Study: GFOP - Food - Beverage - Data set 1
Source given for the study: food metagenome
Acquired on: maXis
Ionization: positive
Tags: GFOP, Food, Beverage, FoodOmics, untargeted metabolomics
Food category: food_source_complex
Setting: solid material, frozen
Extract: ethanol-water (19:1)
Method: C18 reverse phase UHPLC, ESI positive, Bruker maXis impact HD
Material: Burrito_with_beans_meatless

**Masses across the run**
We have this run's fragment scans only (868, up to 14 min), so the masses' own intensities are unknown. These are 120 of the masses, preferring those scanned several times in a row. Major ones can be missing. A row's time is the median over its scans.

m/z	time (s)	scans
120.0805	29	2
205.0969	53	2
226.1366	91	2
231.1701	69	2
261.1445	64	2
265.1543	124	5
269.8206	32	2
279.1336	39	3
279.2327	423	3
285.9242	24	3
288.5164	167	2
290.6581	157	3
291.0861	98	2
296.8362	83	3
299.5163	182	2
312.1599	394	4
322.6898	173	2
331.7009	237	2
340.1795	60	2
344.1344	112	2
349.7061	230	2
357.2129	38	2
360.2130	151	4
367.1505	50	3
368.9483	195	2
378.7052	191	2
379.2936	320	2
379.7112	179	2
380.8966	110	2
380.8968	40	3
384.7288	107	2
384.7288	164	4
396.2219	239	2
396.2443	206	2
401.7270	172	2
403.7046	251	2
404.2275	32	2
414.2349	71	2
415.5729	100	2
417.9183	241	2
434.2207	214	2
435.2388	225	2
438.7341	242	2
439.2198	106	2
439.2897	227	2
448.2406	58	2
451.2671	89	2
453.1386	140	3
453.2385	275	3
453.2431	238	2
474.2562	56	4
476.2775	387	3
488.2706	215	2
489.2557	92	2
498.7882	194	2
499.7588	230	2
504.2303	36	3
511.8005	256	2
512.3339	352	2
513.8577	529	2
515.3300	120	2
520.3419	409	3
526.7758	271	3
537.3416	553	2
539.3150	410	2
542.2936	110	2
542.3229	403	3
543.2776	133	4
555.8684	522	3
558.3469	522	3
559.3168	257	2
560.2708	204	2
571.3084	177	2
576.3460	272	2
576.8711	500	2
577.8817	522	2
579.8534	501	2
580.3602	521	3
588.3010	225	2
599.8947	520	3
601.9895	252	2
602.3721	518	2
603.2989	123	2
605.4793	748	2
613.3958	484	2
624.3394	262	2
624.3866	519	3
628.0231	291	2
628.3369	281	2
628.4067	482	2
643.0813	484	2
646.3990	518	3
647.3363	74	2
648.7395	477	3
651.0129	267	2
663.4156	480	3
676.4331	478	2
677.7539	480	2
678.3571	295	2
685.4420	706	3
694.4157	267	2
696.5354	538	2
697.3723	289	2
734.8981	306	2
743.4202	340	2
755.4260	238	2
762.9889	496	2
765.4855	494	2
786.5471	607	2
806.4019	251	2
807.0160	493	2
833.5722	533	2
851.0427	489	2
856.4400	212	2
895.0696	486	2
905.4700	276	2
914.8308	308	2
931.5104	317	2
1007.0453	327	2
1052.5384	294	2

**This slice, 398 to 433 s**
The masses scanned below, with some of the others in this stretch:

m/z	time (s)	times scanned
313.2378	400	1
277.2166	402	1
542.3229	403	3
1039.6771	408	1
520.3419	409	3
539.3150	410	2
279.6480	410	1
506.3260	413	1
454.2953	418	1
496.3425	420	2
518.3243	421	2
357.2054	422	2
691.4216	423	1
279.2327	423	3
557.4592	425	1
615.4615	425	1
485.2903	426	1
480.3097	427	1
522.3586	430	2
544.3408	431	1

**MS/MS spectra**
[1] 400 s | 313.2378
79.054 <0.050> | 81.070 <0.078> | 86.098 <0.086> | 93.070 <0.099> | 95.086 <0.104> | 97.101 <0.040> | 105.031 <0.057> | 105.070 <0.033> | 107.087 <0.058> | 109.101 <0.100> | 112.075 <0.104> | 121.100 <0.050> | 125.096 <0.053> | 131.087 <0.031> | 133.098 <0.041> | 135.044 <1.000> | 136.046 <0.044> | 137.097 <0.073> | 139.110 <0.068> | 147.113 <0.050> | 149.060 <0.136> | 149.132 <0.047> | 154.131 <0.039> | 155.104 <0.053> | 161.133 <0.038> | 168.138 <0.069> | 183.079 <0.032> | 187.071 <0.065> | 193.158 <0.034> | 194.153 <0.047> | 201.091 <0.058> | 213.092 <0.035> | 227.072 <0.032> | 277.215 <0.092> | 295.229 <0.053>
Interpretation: Tentative composition C18H33O4+.
Assigned peaks: 79.054 = C6H7+ | 81.070 = C6H9+ | 93.070 = C7H9+ | 95.086 = C7H11+ | 107.087 = C8H11+ | 109.101 = C8H13+ | 121.100 = C9H13+ (loss of C9H20O4) | 125.096 = C8H13O+ (loss of C10H20O3) | 135.044 = C8H7O2+ | 137.097 = C9H13O+ (loss of C9H20O3) | 139.110 = C9H15O+ (loss of C9H18O3) | 149.060 = C9H9O2+ | 149.132 = C11H17+ (loss of C7H16O4) | 277.215 = C18H29O2+ (loss of 2 H2O) | 295.229 = C18H31O3+ (loss of H2O)

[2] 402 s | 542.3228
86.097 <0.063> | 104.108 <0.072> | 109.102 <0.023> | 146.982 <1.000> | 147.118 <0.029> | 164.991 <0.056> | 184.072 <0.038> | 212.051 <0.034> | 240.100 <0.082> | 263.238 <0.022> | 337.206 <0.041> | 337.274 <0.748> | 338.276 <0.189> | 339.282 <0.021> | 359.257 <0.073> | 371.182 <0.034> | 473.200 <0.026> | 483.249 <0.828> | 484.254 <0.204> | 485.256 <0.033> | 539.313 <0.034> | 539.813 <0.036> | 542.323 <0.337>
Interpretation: Ion C26H50NNaO7P+, likely [M+Na]+ of C26H50NO7P; structure open. Likely class: Glycerophospholipids.
Assigned peaks: 86.097 = C5H12N+ | 104.108 = C5H14NO+ | 146.982 = C2H5NaO4P+ | 164.991 = C2H7NaO5P+ | 483.249 = C23H41NaO7P+ (loss of C3H9N)

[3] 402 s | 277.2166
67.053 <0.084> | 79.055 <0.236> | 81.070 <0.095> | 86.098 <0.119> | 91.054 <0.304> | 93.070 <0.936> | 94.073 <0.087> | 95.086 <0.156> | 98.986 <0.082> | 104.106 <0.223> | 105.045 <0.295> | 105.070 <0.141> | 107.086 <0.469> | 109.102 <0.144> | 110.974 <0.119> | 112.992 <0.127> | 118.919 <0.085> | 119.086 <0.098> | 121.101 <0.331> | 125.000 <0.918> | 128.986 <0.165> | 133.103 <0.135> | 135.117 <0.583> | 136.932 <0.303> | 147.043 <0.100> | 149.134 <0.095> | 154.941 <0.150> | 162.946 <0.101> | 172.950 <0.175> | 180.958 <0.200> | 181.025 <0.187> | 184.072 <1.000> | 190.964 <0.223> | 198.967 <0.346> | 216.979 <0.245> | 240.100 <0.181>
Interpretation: By mass alone: 109.102 C8H13+, 107.086 C8H11+, 95.086 C7H11+, 81.070 C6H9+, 79.055 C6H7+.

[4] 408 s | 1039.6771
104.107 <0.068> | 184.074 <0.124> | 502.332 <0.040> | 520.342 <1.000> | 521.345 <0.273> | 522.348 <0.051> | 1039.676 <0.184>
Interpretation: Appears at about the same time as scan 2, and the two masses fit one molecule, C26H50NO7P, as [M+Na]+ there and [2M+H]+ here. So this ion is probably C52H101N2O14P2+.

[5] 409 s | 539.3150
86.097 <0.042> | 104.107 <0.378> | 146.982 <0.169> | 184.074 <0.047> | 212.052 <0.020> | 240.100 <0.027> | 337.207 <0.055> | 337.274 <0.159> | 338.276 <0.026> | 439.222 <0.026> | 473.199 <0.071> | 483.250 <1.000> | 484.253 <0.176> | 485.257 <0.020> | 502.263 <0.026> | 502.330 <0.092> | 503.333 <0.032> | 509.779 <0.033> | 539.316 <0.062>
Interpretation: Losses from the precursor: C4H8 to 483.250. By mass alone: 104.107 C5H14NO+. Possible markers: 104.107 (choline).

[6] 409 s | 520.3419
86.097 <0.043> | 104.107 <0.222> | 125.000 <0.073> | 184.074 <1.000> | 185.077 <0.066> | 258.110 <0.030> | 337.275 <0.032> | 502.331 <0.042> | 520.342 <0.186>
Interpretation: lysophosphatidylcholine; LPC 18:2; C26H50NO7P; [M+H]+.
Assigned peaks: 86.097 = C5H12N+ | 104.107 = C5H14NO+ | 125.000 = C2H6O4P+ | 502.331 = C26H49NO6P+ (loss of H2O) | 520.342 = precursor

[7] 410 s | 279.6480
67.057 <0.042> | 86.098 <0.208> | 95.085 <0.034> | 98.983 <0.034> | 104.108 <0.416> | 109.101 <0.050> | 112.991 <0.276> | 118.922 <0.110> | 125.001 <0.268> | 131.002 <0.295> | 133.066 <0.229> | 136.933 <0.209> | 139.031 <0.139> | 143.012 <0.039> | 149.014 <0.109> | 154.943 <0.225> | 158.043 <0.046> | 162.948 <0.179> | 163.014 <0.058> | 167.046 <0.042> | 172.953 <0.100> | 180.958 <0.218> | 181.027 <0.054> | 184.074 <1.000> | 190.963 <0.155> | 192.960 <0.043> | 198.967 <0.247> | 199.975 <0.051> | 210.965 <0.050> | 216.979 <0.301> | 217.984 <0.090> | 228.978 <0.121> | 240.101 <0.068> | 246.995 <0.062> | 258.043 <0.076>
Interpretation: Unknown.

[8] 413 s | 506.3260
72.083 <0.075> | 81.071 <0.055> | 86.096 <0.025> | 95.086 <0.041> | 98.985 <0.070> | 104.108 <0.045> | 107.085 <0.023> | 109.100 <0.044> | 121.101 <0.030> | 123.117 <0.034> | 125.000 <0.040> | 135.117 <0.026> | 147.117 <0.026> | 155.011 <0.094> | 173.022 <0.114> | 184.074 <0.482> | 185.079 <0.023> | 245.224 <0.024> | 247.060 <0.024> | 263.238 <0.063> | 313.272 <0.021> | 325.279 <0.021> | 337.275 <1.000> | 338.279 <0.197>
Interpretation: LPC 17:2, C25H48NO7P, [M+H]+; lysophosphatidylcholine by its class-specific fragments.
Assigned peaks: 81.071 = C6H9+ | 95.086 = C7H11+ | 98.985 = H4O4P+ | 104.108 = C5H14NO+ | 109.100 = C8H13+ | 125.000 = C2H6O4P+ | 263.238 = C18H31O+ | 337.275 = C21H37O3+ (loss of C4H12NO4P)

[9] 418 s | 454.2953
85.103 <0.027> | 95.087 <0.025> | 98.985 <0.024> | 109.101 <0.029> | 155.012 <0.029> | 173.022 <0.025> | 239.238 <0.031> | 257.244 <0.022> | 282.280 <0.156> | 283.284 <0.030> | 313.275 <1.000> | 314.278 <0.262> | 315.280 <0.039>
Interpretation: C21H44NO7P, [M+H]+: LPE 16:0 or an isomer (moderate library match). Compound class: lysophosphatidylethanolamine.
Assigned peaks: 109.101 = C8H13+ | 239.238 = C16H31O+ | 257.244 = C16H33O2+ (loss of C5H12NO5P) | 282.280 = C18H36NO+ (loss of C3H9O6P) | 313.275 = C19H37O3+ (loss of C2H8NO4P)

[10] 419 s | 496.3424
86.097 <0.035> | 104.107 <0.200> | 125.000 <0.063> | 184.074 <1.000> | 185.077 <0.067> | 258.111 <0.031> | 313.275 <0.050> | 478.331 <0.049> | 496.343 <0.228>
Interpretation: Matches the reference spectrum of LPC 16:0: C24H51NO7P, ion [M]+. Class: lysophosphatidylcholine.
Assigned peaks: 86.097 = C5H12N+ | 104.107 = C5H14NO+ | 125.000 = C2H6O4P+ | 478.331 = C24H49NO6P+ (loss of H2O) | 496.343 = precursor

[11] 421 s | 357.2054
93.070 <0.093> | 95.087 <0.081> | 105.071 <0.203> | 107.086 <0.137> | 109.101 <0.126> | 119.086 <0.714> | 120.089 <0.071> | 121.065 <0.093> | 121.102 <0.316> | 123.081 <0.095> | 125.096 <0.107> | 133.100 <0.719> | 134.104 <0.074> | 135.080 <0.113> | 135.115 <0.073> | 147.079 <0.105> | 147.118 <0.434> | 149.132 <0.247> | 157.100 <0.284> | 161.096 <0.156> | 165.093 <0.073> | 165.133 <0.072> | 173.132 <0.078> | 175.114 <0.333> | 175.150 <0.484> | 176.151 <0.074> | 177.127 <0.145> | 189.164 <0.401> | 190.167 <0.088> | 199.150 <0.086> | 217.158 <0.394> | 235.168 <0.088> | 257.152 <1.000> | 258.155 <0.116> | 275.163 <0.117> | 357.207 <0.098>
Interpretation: Ion C20H30NaO4+, likely [M+Na]+ of C20H30O4; structure open.
Candidates for C20H30O4 [M+Na]+, with the chance of each: Crispanone, CC=C(C)C(=O)OC1C=C(C)CCC2(O)C(C(C)C)CC(=O)C12C, p=18% | Lapidine, CC=C(C)C(=O)OC1CC(C)=CC(=O)C2(C)CCC(O)(C(C)C)C12, p=9% | something else, p=73%
Assigned peaks: 93.070 = C7H9+ | 95.087 = C7H11+ | 105.071 = C8H9+ | 107.086 = C8H11+ | 109.101 = C8H13+ | 119.086 = C9H11+ | 121.065 = C8H9O+ | 121.102 = C9H13+ | 123.081 = C8H11O+ | 125.096 = C8H13O+ | 133.100 = C10H13+ | 147.118 = C11H15+ | 149.132 = C11H17+ | 161.096 = C11H13O+ (loss of C9H17NaO3) | 173.132 = C13H17+ (loss of C7H13NaO4) | 177.127 = C12H17O+ (loss of C8H13NaO3) | 189.164 = C14H21+ (loss of C6H9NaO4) | 217.158 = C15H21O+ (loss of C5H9NaO3) | 357.207 = precursor

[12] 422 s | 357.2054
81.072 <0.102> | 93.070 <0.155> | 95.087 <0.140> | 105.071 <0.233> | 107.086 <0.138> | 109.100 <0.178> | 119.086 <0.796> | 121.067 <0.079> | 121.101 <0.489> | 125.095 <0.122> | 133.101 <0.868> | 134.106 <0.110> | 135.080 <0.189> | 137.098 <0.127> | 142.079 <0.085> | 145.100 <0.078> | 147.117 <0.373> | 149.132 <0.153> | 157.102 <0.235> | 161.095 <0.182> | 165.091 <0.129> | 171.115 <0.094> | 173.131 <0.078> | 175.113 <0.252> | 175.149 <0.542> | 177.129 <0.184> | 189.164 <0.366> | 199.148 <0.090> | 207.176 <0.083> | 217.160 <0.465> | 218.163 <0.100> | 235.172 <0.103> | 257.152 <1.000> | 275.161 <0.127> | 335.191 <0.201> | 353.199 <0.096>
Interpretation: Ion C20H30NaO4+, likely [M+Na]+ of C20H30O4; structure open.
Candidates for C20H30O4 [M+Na]+, with the chance of each: Crispanone, CC=C(C)C(=O)OC1C=C(C)CCC2(O)C(C(C)C)CC(=O)C12C, p=18% | Lapidine, CC=C(C)C(=O)OC1CC(C)=CC(=O)C2(C)CCC(O)(C(C)C)C12, p=9% | something else, p=73%
Assigned peaks: 93.070 = C7H9+ | 95.087 = C7H11+ | 105.071 = C8H9+ | 107.086 = C8H11+ | 119.086 = C9H11+ | 121.101 = C9H13+ | 133.101 = C10H13+ | 135.080 = C9H11O+ | 147.117 = C11H15+ | 149.132 = C11H17+ | 157.102 = C12H13+ | 161.095 = C11H13O+ (loss of C9H17NaO3) | 165.091 = C10H13O2+ (loss of C10H17NaO2) | 175.113 = C12H15O+ (loss of C8H15NaO3) | 175.149 = C13H19+ (loss of C7H11NaO4) | 177.129 = C12H17O+ (loss of C8H13NaO3) | 189.164 = C14H21+ (loss of C6H9NaO4) | 199.148 = C15H19+ (loss of C5H11NaO4) | 207.176 = C14H23O+ (loss of C6H7NaO3) | 217.160 = C15H21O+ (loss of C5H9NaO3)

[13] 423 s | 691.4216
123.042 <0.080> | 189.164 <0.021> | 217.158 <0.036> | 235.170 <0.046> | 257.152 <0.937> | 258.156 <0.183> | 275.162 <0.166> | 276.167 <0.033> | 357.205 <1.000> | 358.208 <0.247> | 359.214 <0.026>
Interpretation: Appears at about the same time as scan 11, and the two masses fit one molecule, C20H30O4, as [M+Na]+ there and [2M+Na]+ here. That would make the ion C40H60NaO8+.
Assigned peaks: 123.042 = C5H8NaO2+ | 235.170 = C15H23O2+

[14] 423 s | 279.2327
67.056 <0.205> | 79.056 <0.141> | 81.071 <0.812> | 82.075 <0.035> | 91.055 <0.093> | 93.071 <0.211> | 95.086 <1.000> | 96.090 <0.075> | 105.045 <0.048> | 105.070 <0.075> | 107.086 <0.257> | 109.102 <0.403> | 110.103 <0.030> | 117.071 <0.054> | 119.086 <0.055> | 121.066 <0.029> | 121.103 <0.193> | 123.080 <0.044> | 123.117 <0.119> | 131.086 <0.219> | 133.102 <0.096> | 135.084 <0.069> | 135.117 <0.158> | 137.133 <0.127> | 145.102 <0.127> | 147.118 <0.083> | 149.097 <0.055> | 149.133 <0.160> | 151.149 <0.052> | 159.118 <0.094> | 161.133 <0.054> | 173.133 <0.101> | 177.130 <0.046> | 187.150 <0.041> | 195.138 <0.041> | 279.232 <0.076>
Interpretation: [M+H]+ of FA 18:3, C18H30O2; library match, given at the level the spectrum supports. Double-bond position and branching are not determined. (fatty acid).
Assigned peaks: 67.056 = C5H7+ | 79.056 = C6H7+ | 81.071 = C6H9+ (loss of C12H22O2) | 91.055 = C7H7+ (loss of C11H24O2) | 93.071 = C7H9+ (loss of C11H22O2) | 95.086 = C7H11+ (loss of C11H20O2) | 105.070 = C8H9+ (loss of C10H22O2) | 107.086 = C8H11+ (loss of C10H20O2) | 109.102 = C8H13+ (loss of C10H18O2) | 117.071 = C9H9+ | 119.086 = C9H11+ (loss of C9H20O2) | 121.103 = C9H13+ (loss of C9H18O2) | 123.080 = C8H11O+ (loss of C10H20O) | 123.117 = C9H15+ (loss of C9H16O2) | 131.086 = C10H11+ | 133.102 = C10H13+ (loss of C8H18O2) | 135.117 = C10H15+ (loss of C8H16O2) | 137.133 = C10H17+ (loss of C8H14O2) | 145.102 = C11H13+ | 149.097 = C10H13O+ (loss of C8H18O) | 149.133 = C11H17+ (loss of C7H14O2) | 151.149 = C11H19+ (loss of C7H12O2) | 161.133 = C12H17+ (loss of C6H14O2) | 195.138 = C12H19O2+ (loss of C6H12) | 279.232 = precursor

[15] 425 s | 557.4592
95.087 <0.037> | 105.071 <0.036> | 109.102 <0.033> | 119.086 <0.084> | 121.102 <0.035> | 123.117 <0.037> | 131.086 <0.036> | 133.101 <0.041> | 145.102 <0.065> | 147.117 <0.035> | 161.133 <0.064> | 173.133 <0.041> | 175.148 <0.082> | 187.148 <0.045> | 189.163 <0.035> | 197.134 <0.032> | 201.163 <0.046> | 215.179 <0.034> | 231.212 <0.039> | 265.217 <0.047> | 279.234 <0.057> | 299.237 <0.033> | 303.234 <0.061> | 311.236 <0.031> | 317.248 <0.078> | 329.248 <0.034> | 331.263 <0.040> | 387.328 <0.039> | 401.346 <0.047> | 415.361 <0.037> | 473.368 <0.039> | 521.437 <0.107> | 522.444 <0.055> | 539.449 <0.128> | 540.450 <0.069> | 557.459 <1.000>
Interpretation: Appears at about the same time as scan 14, and the two masses fit one molecule, C18H30O2, as [M+H]+ there and [2M+H]+ here. So this ion is probably C36H61O4+.
Assigned peaks: 95.087 = C7H11+ | 105.071 = C8H9+ | 109.102 = C8H13+ | 119.086 = C9H11+ | 121.102 = C9H13+ | 123.117 = C9H15+ | 131.086 = C10H11+ | 133.101 = C10H13+ | 145.102 = C11H13+ | 147.117 = C11H15+ | 161.133 = C12H17+ | 173.133 = C13H17+ | 175.148 = C13H19+ | 187.148 = C14H19+ | 189.163 = C14H21+ | 201.163 = C15H21+ | 215.179 = C16H23+ | 231.212 = C17H27+ | 265.217 = C17H29O2+ | 279.234 = C18H31O2+ | 299.237 = C21H31O+ | 303.234 = C20H31O2+ | 311.236 = C22H31O+ | 317.248 = C21H33O2+ | 329.248 = C22H33O2+ | 331.263 = C22H35O2+ | 387.328 = C26H43O2+ (loss of C10H18O2) | 415.361 = C28H47O2+ (loss of C8H14O2) | 521.437 = C36H57O2+ (loss of 2 H2O) | 539.449 = C36H59O3+ (loss of H2O) | 557.459 = precursor

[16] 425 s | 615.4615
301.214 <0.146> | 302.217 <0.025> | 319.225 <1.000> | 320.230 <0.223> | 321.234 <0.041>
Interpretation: Composition C36H64NaO6+; not identified further. Likely class: Fatty Acyls.

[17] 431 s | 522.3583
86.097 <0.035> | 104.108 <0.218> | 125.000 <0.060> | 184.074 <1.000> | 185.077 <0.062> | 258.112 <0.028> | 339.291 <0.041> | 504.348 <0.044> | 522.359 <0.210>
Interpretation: Composition C26H53NO7P+; not identified further. Likely class: Glycerophospholipids.
Assigned peaks: 104.108 = C5H14NO+ | 125.000 = C2H6O4P+ | 504.348 = C26H51NO6P+ (loss of H2O) | 522.359 = precursor

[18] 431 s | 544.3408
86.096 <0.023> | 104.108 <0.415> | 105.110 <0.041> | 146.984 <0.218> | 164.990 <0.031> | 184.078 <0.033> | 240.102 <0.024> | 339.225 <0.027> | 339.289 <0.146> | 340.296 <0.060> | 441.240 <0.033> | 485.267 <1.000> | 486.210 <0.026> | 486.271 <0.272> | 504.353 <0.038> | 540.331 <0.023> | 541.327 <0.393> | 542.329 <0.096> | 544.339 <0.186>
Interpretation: Tentatively the lipid LPC 18:1 (C26H52NO7P, [M+Na]+).
Assigned peaks: 104.108 = C5H14NO+ | 146.984 = C4H4O4P+ | 485.267 = C23H43NaO7P+ (loss of C3H9N) | 544.339 = precursor

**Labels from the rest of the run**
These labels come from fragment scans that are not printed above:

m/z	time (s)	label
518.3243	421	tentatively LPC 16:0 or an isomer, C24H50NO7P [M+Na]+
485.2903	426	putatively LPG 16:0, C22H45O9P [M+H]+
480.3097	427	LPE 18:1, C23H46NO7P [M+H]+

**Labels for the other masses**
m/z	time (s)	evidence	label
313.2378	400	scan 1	tentatively C18H33O4+
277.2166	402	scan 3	unlabelled
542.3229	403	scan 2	probably C26H50NO7P [M+Na]+
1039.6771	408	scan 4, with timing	probably [2M+H]+ of the molecule that gives 520.3419 (LPC 18:2)
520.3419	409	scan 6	LPC 18:2, C26H50NO7P [M+H]+
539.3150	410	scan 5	unlabelled
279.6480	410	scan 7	unlabelled
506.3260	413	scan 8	LPC 17:2, C25H48NO7P [M+H]+
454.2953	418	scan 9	tentatively LPE 16:0 or an isomer, C21H44NO7P [M+H]+
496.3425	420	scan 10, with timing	putatively LPC 16:0, C24H51NO7P [M]+, though it may just be [M+H]+ of the molecule that gives 518.3243 (tentatively LPC 16:0 or an isomer)
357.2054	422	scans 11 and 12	probably C20H30O4 [M+Na]+
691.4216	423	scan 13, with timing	probably [2M+Na]+ of the molecule that gives 357.2054 (C20H30O4)
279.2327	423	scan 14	putatively FA 18:3, C18H30O2 [M+H]+
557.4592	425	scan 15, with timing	probably [2M+H]+ of the molecule that gives 279.2327 (putatively FA 18:3)
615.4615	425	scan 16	C36H64NaO6+
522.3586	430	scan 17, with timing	probably [M+H]+ of the molecule that gives 544.3408 (tentatively LPC 18:1)
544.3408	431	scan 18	tentatively LPC 18:1, C26H52NO7P [M+Na]+

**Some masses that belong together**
- At 409 s, 2 masses probably come from one molecule, LPC 18:2 (C26H50NO7P): 520.3419 [M+H]+ and 1039.6771 [2M+H]+.
- At 422 s, 2 masses probably come from one molecule, C20H30O4: 357.2054 [M+Na]+ and 691.4216 [2M+Na]+.
- At 423 s, 2 masses probably come from one molecule, putatively FA 18:3 (C18H30O2): 279.2327 [M+H]+ and 557.4592 [2M+H]+.
- At 431 s, 2 masses probably come from one molecule, tentatively LPC 18:1 (C26H52NO7P): 544.3408 [M+Na]+ and 522.3586 [M+H]+.